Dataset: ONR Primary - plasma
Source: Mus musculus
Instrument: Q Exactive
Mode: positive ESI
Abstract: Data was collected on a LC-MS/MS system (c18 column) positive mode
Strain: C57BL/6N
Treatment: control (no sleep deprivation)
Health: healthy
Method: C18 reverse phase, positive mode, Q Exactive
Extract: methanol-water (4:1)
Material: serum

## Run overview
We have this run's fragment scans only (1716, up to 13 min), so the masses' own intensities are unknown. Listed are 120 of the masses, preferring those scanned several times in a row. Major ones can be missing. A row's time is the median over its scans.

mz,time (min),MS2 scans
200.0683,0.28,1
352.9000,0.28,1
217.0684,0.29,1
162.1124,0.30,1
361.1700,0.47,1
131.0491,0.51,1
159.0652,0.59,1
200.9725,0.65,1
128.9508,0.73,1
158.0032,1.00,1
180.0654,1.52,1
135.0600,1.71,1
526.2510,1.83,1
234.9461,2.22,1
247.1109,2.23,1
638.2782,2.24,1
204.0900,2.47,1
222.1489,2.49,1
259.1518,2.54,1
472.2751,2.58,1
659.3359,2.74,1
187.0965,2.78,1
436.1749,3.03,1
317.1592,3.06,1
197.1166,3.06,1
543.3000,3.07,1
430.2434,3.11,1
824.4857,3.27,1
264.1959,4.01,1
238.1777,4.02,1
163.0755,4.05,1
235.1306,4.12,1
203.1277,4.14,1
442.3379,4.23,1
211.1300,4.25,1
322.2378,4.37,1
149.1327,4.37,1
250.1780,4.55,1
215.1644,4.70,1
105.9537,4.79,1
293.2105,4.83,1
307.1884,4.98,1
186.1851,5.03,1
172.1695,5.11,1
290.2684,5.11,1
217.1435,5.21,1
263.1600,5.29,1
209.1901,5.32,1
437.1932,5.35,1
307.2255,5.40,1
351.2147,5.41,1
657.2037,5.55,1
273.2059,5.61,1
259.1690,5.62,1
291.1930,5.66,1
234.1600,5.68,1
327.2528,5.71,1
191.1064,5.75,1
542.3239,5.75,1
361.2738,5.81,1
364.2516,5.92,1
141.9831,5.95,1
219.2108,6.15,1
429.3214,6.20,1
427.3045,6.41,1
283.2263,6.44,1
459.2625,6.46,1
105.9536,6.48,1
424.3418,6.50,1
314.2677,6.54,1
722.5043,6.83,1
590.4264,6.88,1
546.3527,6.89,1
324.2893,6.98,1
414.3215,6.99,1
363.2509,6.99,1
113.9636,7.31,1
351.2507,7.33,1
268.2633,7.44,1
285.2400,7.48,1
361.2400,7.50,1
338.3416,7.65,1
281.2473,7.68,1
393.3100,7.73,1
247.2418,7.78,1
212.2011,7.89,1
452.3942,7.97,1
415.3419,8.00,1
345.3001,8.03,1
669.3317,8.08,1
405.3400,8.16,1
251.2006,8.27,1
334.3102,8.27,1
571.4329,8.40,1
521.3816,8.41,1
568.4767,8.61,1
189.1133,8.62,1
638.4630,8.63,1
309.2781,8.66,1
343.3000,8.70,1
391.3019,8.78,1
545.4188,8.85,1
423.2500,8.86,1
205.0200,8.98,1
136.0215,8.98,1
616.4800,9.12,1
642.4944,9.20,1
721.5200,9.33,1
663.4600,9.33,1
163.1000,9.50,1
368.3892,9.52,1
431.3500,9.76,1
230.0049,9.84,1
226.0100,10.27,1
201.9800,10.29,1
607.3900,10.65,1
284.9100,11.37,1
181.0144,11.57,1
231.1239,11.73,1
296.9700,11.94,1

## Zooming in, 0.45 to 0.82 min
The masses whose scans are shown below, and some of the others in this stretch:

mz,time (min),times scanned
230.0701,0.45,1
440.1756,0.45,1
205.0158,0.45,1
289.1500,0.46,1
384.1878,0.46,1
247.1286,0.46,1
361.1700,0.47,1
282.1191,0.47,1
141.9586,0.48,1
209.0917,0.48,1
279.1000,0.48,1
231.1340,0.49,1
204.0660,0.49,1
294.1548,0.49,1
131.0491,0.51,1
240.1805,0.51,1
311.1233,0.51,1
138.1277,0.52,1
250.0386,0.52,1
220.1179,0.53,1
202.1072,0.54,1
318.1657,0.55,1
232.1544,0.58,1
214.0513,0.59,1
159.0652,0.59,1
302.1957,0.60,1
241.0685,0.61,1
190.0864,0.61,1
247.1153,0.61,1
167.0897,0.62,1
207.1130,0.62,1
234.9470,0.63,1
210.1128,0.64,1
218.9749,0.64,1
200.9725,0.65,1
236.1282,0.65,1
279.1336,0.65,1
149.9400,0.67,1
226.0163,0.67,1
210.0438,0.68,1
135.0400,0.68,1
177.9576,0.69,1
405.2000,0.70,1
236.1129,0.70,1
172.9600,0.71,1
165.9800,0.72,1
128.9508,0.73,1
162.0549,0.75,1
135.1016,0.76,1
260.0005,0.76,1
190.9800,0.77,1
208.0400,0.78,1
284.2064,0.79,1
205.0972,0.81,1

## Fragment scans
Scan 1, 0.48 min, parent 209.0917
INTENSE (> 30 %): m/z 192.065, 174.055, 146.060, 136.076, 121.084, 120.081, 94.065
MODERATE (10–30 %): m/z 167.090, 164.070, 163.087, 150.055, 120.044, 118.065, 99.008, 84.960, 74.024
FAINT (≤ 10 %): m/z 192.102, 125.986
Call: [M+H]+ of C10H12N2O3: Kynurenine, Nc1ccccc1C(=O)CC(N)C(=O)O. Likely class: Organooxygen compounds.
Ranked candidates for C10H12N2O3 [M+H]+:
Kynurenine, Nc1ccccc1C(=O)CC(N)C(=O)O, p=0.95
none of these, p=0.05
Peaks:
74.024 = C2H4NO2+ (C8H9NO lost)
94.065 = C6H8N+ (piece *c1ccccc1N)
99.008 = C4H3O3+ (C6H10N2 lost)
118.065 = C8H8N+ (C2H5NO3 lost)
120.044 = C7H6NO+ (piece *C(=O)c1ccccc1N)
120.081 = C8H10N+ (C2H3NO3 lost)
136.076 = C8H10NO+ (piece *CC(=O)c1ccccc1N)
146.060 = C9H8NO+ (CH5NO2 lost)
150.055 = C8H8NO2+ (C2H5NO lost)
163.087 = C9H11N2O+ (CH2O2 lost)
164.070 = C9H10NO2+ (CH3NO lost)
174.055 = C10H8NO2+ (H2O + NH3 lost)
192.065 = C10H10NO3+ (NH3 lost)

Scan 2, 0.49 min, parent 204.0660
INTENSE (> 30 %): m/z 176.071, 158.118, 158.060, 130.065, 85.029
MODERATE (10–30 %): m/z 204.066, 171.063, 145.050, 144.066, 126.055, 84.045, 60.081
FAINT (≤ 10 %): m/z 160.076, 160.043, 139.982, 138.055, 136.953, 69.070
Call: Likely formula C11H9NO3 ([M+H]+, ion C11H10NO3+).
Ranked candidates for C11H9NO3 [M+H]+:
Indole-3-pyrubate, O=C(O)C(=O)Cc1c[nH]c2ccccc12, p=0.48
3-(1H-indol-2-yl)-2-oxopropanoic acid, O=C(O)C(=O)Cc1cc2ccccc2[nH]1, p=0.05
none of these, p=0.47
Peaks:
84.045 = C4H6NO+ (C7H4O2 lost)
85.029 = C4H5O2+ (C7H5NO lost)
130.065 = C9H8N+ (C2H2O3 lost)
138.055 = C7H8NO2+ (C4H2O lost)
158.060 = C10H8NO+ (CH2O2 lost)
160.076 = C10H10NO+ (CO2 lost)
176.071 = C10H10NO2+ (CO lost)
204.066 = precursor

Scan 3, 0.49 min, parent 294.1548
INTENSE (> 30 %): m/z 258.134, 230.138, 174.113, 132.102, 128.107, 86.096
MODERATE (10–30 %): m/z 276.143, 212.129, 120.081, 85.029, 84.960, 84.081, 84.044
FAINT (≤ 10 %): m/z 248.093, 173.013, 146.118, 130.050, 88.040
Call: Tentatively CC(C)CC(NC(C=O)C(O)C(O)C(O)CO)C(=O)O or a related isomer (C12H23NO7, [M+H]+).
Peaks:
84.044 = C4H6NO+
84.081 = C5H10N+
85.029 = C4H5O2+
86.096 = C5H12N+
88.040 = C3H6NO2+
120.081 = C8H10N+
128.107 = C7H14NO+ (C5H10O6 lost)
130.050 = C5H8NO3+ (C7H16O4 lost)
132.102 = C6H14NO2+ (C6H10O5 lost)
146.118 = C7H16NO2+ (C5H8O5 lost)
174.113 = C8H16NO3+ (C4H8O4 lost)
212.129 = C11H18NO3+
230.138 = C11H20NO4+ (CH2O2 + H2O lost)
258.134 = C12H20NO5+ (2 H2O lost)
276.143 = C12H22NO6+ (H2O lost)

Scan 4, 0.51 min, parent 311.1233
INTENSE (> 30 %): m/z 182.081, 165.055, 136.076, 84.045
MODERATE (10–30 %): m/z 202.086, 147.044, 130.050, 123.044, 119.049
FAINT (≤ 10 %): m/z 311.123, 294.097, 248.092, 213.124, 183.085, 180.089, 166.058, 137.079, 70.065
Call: C14H18N2O6, seen as [M+H]+. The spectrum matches Glutamyltyrosine, NC(CCC(=O)NC(Cc1ccc(O)cc1)C(=O)O)C(=O)O (MSI level 2).
Peaks:
84.045 = C4H6NO+
119.049 = C8H7O+ (C6H12N2O5 lost)
123.044 = C7H7O2+ (C7H12N2O4 lost)
130.050 = C5H8NO3+ (piece *C(=O)CCC(N)C(=O)O)
136.076 = C8H10NO+ tyrosine immonium
147.044 = C9H7O2+ (C5H12N2O4 lost)
165.055 = C9H9O3+ (piece *C(Cc1ccc(O)cc1)C(=O)O)
182.081 = C9H12NO3+ (piece *NC(Cc1ccc(O)cc1)C(=O)O)
202.086 = C12H12NO2+ (C2H7NO4 lost)
248.092 = C13H14NO4+ (CH5NO2 lost)
294.097 = C14H16NO6+ (NH3 lost)
311.123 = precursor

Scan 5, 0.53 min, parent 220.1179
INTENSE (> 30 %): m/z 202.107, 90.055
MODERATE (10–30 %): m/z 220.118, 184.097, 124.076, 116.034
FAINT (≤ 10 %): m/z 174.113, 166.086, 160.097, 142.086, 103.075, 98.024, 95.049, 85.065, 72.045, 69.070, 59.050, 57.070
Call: [M+H]+ of pantothenic acid (C9H17NO5); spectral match. CC(C)(CO)C(O)C(=O)NCCC(=O)O. Class: Organooxygen compounds.
Peaks:
57.070 = C4H9+ (C5H9NO5 lost)
59.050 = C3H7O+ (C6H11NO4 lost)
69.070 = C5H9+ (C4H9NO5 lost)
72.045 = C3H6NO+ (C6H12O4 lost)
85.065 = C5H9O+ (C4H9NO4 lost)
90.055 = C3H8NO2+ (C6H10O3 lost)
95.049 = C6H7O+
98.024 = C4H4NO2+
103.075 = C5H11O2+ (piece *C(O)C(C)(C)CO)
116.034 = C4H6NO3+ (piece *C(=O)NCCC(=O)O)
124.076 = C7H10NO+
142.086 = C7H12NO2+ (C2H6O3 lost)
160.097 = C7H14NO3+ (piece *CNC(=O)C(O)C(C)(C)CO)
166.086 = C9H12NO2+ (3 H2O lost)
174.113 = C8H16NO3+ (CH2O2 lost)
184.097 = C9H14NO3+ (2 H2O lost)
202.107 = C9H16NO4+ (H2O lost)
220.118 = precursor

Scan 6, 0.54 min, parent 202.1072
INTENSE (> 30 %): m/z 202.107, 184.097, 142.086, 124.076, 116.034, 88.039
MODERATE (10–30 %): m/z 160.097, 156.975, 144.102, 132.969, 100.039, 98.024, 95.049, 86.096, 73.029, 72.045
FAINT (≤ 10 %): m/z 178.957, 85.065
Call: Elutes with scan 5, and the two masses fit one molecule, C9H17NO5, as [M+H]+ there and [M+H-H2O]+ here. That would make the ion C9H16NO4+.
Peaks:
72.045 = C3H6NO+ (C6H10O3 lost)
73.029 = C3H5O2+ (C6H11NO2 lost)
85.065 = C5H9O+ (C4H7NO3 lost)
86.096 = C5H12N+ (C4H4O4 lost)
88.039 = C3H6NO2+ (C6H10O2 lost)
95.049 = C6H7O+ (C3H9NO3 lost)
98.024 = C4H4NO2+ (C5H12O2 lost)
100.039 = C4H6NO2+ (C5H10O2 lost)
116.034 = C4H6NO3+ (C5H10O lost)
124.076 = C7H10NO+ (C2H6O3 lost)
142.086 = C7H12NO2+ (C2H4O2 lost)
144.102 = C7H14NO2+ (C2H2O2 lost)
160.097 = C7H14NO3+ (C2H2O lost)
184.097 = C9H14NO3+ (H2O lost)
202.107 = precursor

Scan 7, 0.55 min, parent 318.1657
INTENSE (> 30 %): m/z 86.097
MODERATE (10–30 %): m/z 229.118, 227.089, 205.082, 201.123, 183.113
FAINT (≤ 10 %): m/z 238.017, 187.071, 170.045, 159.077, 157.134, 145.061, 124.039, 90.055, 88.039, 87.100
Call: Likely formula C13H23N3O6 ([M+H]+, ion C13H24N3O6+). Likely class: Polypeptides.
Ranked candidates for C13H23N3O6 [M+H]+:
Ile-Asp-Ala, CCC(C)C(N)C(=O)NC(CC(=O)O)C(=O)NC(C)C(=O)O, p=0.43
Leu-Asp-Ala, CC(C)CC(N)C(=O)NC(CC(=O)O)C(=O)NC(C)C(=O)O, p=0.09
none of these, p=0.48
Peaks:
86.097 = C5H12N+
90.055 = C3H8NO2+
170.045 = C7H8NO4+ (C6H16N2O2 lost)
183.113 = C9H15N2O2+ (C4H9NO4 lost)
187.071 = C7H11N2O4+ (C6H13NO2 lost)
201.123 = C9H17N2O3+ (C4H7NO3 lost)
205.082 = C7H13N2O5+ (C6H11NO lost)
227.089 = C9H13N3O4+•
229.118 = C10H17N2O4+ (C3H7NO2 lost)

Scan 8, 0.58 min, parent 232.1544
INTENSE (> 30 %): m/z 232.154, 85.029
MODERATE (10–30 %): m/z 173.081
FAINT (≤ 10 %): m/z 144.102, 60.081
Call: Lipid CAR 4:0 (C11H22NO4, [M]+), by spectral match. Class: acylcarnitine.
Peaks:
60.081 = C3H10N+ (C8H12O4 lost)
85.029 = C4H5O2+ (C7H17NO2 lost)
144.102 = C7H14NO2+ (C4H8O2 lost)
173.081 = C8H13O4+ (C3H9N lost)
232.154 = precursor

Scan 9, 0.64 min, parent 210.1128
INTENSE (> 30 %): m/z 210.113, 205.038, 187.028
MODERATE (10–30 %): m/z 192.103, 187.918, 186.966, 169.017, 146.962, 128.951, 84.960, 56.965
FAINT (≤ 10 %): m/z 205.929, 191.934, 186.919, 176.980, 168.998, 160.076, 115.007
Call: Ion formula probably C11H16NO3+. This scan alone may not settle the call. Some main peaks are unassigned, so the spectrum may be mixed.

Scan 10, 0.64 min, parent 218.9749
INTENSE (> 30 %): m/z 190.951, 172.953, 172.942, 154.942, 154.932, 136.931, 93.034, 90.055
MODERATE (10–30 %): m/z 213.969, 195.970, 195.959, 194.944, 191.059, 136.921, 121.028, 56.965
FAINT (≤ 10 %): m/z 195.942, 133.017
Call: Reads as inorganic or metal-containing ion.

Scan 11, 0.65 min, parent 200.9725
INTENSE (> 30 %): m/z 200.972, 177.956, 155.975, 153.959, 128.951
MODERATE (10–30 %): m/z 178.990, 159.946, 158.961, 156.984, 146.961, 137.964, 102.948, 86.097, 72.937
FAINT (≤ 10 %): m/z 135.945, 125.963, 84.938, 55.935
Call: Reads as inorganic or metal-containing ion.

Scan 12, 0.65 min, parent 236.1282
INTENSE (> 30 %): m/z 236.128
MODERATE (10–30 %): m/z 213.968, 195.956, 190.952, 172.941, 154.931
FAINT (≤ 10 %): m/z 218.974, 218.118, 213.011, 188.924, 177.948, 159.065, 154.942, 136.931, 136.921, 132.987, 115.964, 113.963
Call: Reads as inorganic or metal-containing ion.

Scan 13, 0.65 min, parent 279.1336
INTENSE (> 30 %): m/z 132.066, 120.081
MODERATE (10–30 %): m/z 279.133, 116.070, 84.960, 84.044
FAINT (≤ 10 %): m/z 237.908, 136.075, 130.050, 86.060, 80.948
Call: Tentatively NC(Cc1ccccc1)C(=O)N1CC(O)CC1C(=O)O or a related isomer (C14H18N2O4, [M+H]+). Likely class: Carboxylic acids and derivatives.
Peaks:
84.044 = C4H6NO+ (C10H13NO3 lost)
86.060 = C4H8NO+ (C10H11NO3 lost)
116.070 = C5H10NO2+ (C9H9NO2 lost)
120.081 = C8H10N+ (C6H9NO4 lost)
130.050 = C5H8NO3+ (C9H11NO lost)
132.066 = C5H10NO3+ (C9H9NO lost)
136.075 = C8H10NO+ (C6H9NO3 lost)
279.133 = precursor

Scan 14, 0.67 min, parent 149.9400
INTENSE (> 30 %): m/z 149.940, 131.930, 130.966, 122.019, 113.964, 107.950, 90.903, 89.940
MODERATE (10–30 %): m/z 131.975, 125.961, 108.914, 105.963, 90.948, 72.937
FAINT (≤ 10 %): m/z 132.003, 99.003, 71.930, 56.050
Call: Reads as inorganic or metal-containing ion.

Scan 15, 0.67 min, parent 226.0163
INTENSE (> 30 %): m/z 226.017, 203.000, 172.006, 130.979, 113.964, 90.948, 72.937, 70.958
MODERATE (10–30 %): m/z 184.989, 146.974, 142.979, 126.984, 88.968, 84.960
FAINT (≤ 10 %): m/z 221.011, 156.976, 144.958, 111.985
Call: Reads as inorganic or metal-containing ion.

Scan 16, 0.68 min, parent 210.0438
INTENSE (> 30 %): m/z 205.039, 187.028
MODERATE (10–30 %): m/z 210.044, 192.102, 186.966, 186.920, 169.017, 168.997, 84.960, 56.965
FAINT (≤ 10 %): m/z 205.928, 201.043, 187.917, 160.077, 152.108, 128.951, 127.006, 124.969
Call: Likely calcium adduct ion: CaC8H12NO3+.

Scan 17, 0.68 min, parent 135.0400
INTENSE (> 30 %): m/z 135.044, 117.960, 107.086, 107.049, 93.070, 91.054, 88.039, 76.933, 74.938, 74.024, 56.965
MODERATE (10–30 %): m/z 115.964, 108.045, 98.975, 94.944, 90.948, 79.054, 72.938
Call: Low-mass fragments fit 88.039 C3H6NO2+, 79.054 C6H7+, 74.024 C2H4NO2+.

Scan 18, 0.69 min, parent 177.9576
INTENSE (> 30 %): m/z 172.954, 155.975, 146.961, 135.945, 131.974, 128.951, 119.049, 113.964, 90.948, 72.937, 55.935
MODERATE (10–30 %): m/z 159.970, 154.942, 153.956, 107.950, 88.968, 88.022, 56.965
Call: Reads as inorganic or metal-containing ion.

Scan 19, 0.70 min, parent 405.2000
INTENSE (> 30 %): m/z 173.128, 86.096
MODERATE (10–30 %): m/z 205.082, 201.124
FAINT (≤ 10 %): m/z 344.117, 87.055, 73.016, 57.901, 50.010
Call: Likely formula C16H28N4O8 ([M+H]+, ion C16H29N4O8+). Likely class: Polypeptides.
Ranked candidates for C16H28N4O8 [M+H]+:
CC(C)CC(NC(=O)C(N)CO)C(=O)NC(CC(=O)O)C(=O)NC(C)C(=O)O (in silico), p=0.17
none of these, p=0.83
Peaks:
86.096 = C5H12N+
87.055 = C3H7N2O+
173.128 = C8H17N2O2+
201.124 = C9H17N2O3+
205.082 = C7H13N2O5+

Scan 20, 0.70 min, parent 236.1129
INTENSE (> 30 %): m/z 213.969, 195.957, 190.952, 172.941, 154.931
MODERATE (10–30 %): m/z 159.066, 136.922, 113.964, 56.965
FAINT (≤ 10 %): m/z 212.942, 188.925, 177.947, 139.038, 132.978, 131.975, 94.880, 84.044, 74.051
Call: Reads as inorganic or metal-containing ion.

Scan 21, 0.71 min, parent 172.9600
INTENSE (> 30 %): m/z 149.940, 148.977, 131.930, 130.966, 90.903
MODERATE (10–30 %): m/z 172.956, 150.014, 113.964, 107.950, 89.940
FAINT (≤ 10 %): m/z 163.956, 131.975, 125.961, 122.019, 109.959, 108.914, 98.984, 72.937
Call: Reads as inorganic or metal-containing ion.

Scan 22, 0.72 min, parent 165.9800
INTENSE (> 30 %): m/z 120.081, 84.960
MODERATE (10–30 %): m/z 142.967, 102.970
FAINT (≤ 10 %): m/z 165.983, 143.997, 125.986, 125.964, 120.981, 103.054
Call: Reads as inorganic or metal-containing ion.

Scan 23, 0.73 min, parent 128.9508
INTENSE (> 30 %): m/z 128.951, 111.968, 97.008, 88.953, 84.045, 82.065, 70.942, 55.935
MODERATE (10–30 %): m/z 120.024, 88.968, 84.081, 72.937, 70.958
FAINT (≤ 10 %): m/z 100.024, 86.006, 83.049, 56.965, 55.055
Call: Reads as inorganic or metal-containing ion.

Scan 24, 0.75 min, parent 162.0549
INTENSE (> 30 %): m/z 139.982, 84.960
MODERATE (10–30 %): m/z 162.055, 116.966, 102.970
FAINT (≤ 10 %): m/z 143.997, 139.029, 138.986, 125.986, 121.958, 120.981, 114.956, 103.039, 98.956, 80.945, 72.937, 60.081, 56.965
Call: Reads as metal adduct ion.

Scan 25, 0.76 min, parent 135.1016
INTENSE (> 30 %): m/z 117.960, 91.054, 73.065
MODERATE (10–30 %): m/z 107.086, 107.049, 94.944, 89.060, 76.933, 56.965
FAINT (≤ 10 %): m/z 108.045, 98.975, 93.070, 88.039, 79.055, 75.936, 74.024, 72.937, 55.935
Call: Likely 2-(2-Ethoxyethoxy)ethanol, CCOCCOCCO (C6H14O3, [M+H]+).

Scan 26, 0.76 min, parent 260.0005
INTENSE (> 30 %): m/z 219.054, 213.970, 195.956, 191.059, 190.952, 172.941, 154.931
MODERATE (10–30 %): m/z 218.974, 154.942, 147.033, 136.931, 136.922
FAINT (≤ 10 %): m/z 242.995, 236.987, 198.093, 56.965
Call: Reads as inorganic or metal-containing ion.

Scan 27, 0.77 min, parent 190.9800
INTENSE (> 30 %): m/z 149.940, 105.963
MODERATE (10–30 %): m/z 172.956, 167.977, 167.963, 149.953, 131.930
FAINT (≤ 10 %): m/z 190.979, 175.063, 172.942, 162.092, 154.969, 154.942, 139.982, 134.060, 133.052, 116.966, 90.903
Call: Reads as inorganic or metal-containing ion.

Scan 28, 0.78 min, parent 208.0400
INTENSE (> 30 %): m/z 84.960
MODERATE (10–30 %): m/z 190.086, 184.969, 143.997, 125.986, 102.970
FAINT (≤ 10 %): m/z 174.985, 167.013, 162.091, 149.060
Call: Likely calcium adduct ion: CaC7H10N3O2+.

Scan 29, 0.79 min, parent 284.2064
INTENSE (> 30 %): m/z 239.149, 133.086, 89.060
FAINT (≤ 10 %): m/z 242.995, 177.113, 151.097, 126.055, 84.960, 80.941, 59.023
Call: Tentatively 3,6,9,12,15-Pentaoxaheptadecan-1-ol, CCOCCOCCOCCOCCOCCO (C12H26O6, [M+NH4]+). Likely class: Organooxygen compounds.
Ranked candidates for C12H26O6 [M+NH4]+:
3,6,9,12,15-Pentaoxaheptadecan-1-ol, CCOCCOCCOCCOCCOCCO, p=0.54
none of these, p=0.46
Peaks:
89.060 = C4H9O2+
133.086 = C6H13O3+
151.097 = C6H15O4+ (C6H15NO2 lost)
239.149 = C10H23O6+ (C2H7N lost)

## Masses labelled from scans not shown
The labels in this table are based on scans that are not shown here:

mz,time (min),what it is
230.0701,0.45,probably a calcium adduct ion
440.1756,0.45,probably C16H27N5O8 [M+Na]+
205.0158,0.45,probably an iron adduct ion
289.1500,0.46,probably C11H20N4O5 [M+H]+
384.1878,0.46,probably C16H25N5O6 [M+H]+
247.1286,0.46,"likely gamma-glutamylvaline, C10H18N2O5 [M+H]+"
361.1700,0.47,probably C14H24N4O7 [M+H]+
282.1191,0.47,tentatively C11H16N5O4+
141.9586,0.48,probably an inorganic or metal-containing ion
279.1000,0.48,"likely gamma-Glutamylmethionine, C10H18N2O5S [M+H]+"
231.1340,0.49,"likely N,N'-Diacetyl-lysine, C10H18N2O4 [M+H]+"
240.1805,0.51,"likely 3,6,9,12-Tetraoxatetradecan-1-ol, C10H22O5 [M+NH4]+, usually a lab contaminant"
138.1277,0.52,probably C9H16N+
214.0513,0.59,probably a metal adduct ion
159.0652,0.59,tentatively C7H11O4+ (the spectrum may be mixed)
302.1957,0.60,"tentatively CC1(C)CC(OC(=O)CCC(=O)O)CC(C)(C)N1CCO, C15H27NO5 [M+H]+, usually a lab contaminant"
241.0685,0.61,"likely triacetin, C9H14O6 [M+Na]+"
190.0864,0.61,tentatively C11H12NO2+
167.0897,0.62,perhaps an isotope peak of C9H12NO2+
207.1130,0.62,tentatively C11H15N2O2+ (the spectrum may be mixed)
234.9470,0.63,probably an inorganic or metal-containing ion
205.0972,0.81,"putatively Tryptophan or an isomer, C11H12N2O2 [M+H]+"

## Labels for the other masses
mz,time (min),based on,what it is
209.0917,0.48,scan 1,"Kynurenine, C10H12N2O3 [M+H]+"
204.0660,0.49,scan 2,probably C11H9NO3 [M+H]+
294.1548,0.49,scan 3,"tentatively CC(C)CC(NC(C=O)C(O)C(O)C(O)CO)C(=O)O or an isomer, C12H23NO7 [M+H]+"
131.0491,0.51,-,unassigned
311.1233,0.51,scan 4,"putatively Glutamyltyrosine, C14H18N2O6 [M+H]+"
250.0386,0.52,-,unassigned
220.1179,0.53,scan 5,"putatively pantothenic acid, C9H17NO5 [M+H]+"
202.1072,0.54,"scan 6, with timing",probably [M+H-H2O]+ of the molecule that gives 220.1179 (putatively pantothenic acid)
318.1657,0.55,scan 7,probably C13H23N3O6 [M+H]+
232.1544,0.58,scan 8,"putatively CAR 4:0, C11H22NO4 [M]+"
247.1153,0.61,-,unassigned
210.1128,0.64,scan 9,tentatively C11H16NO3+ (the spectrum may be mixed)
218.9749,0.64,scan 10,probably an inorganic or metal-containing ion
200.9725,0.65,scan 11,probably an inorganic or metal-containing ion
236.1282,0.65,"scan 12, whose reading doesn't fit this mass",unassigned
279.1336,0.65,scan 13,"tentatively NC(Cc1ccccc1)C(=O)N1CC(O)CC1C(=O)O or an isomer, C14H18N2O4 [M+H]+"
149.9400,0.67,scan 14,probably an inorganic or metal-containing ion
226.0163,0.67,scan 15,probably an inorganic or metal-containing ion
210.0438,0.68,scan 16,probably a calcium adduct ion
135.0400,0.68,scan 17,unassigned
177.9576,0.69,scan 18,probably an inorganic or metal-containing ion
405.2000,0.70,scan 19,probably C16H28N4O8 [M+H]+
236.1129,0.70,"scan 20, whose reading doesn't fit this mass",unassigned
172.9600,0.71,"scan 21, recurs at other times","probably an inorganic or metal-containing ion (perhaps background, or a peak's tail)"
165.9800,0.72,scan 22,probably an inorganic or metal-containing ion
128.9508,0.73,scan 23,probably an inorganic or metal-containing ion
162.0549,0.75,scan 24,probably a metal adduct ion
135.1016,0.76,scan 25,"likely 2-(2-Ethoxyethoxy)ethanol, C6H14O3 [M+H]+, usually a lab contaminant"
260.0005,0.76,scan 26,probably an inorganic or metal-containing ion
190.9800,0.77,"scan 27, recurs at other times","probably an inorganic or metal-containing ion (perhaps background, or a peak's tail)"
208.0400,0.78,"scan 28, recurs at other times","probably a calcium adduct ion (perhaps background, or a peak's tail)"
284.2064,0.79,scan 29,"tentatively 3,6,9,12,15-Pentaoxaheptadecan-1-ol, C12H26O6 [M+NH4]+, usually a lab contaminant"

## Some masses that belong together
- At 0.53 min, 2 masses probably come from one molecule, putatively pantothenic acid (C9H17NO5): 220.1179 [M+H]+ and 202.1072 [M+H-H2O]+.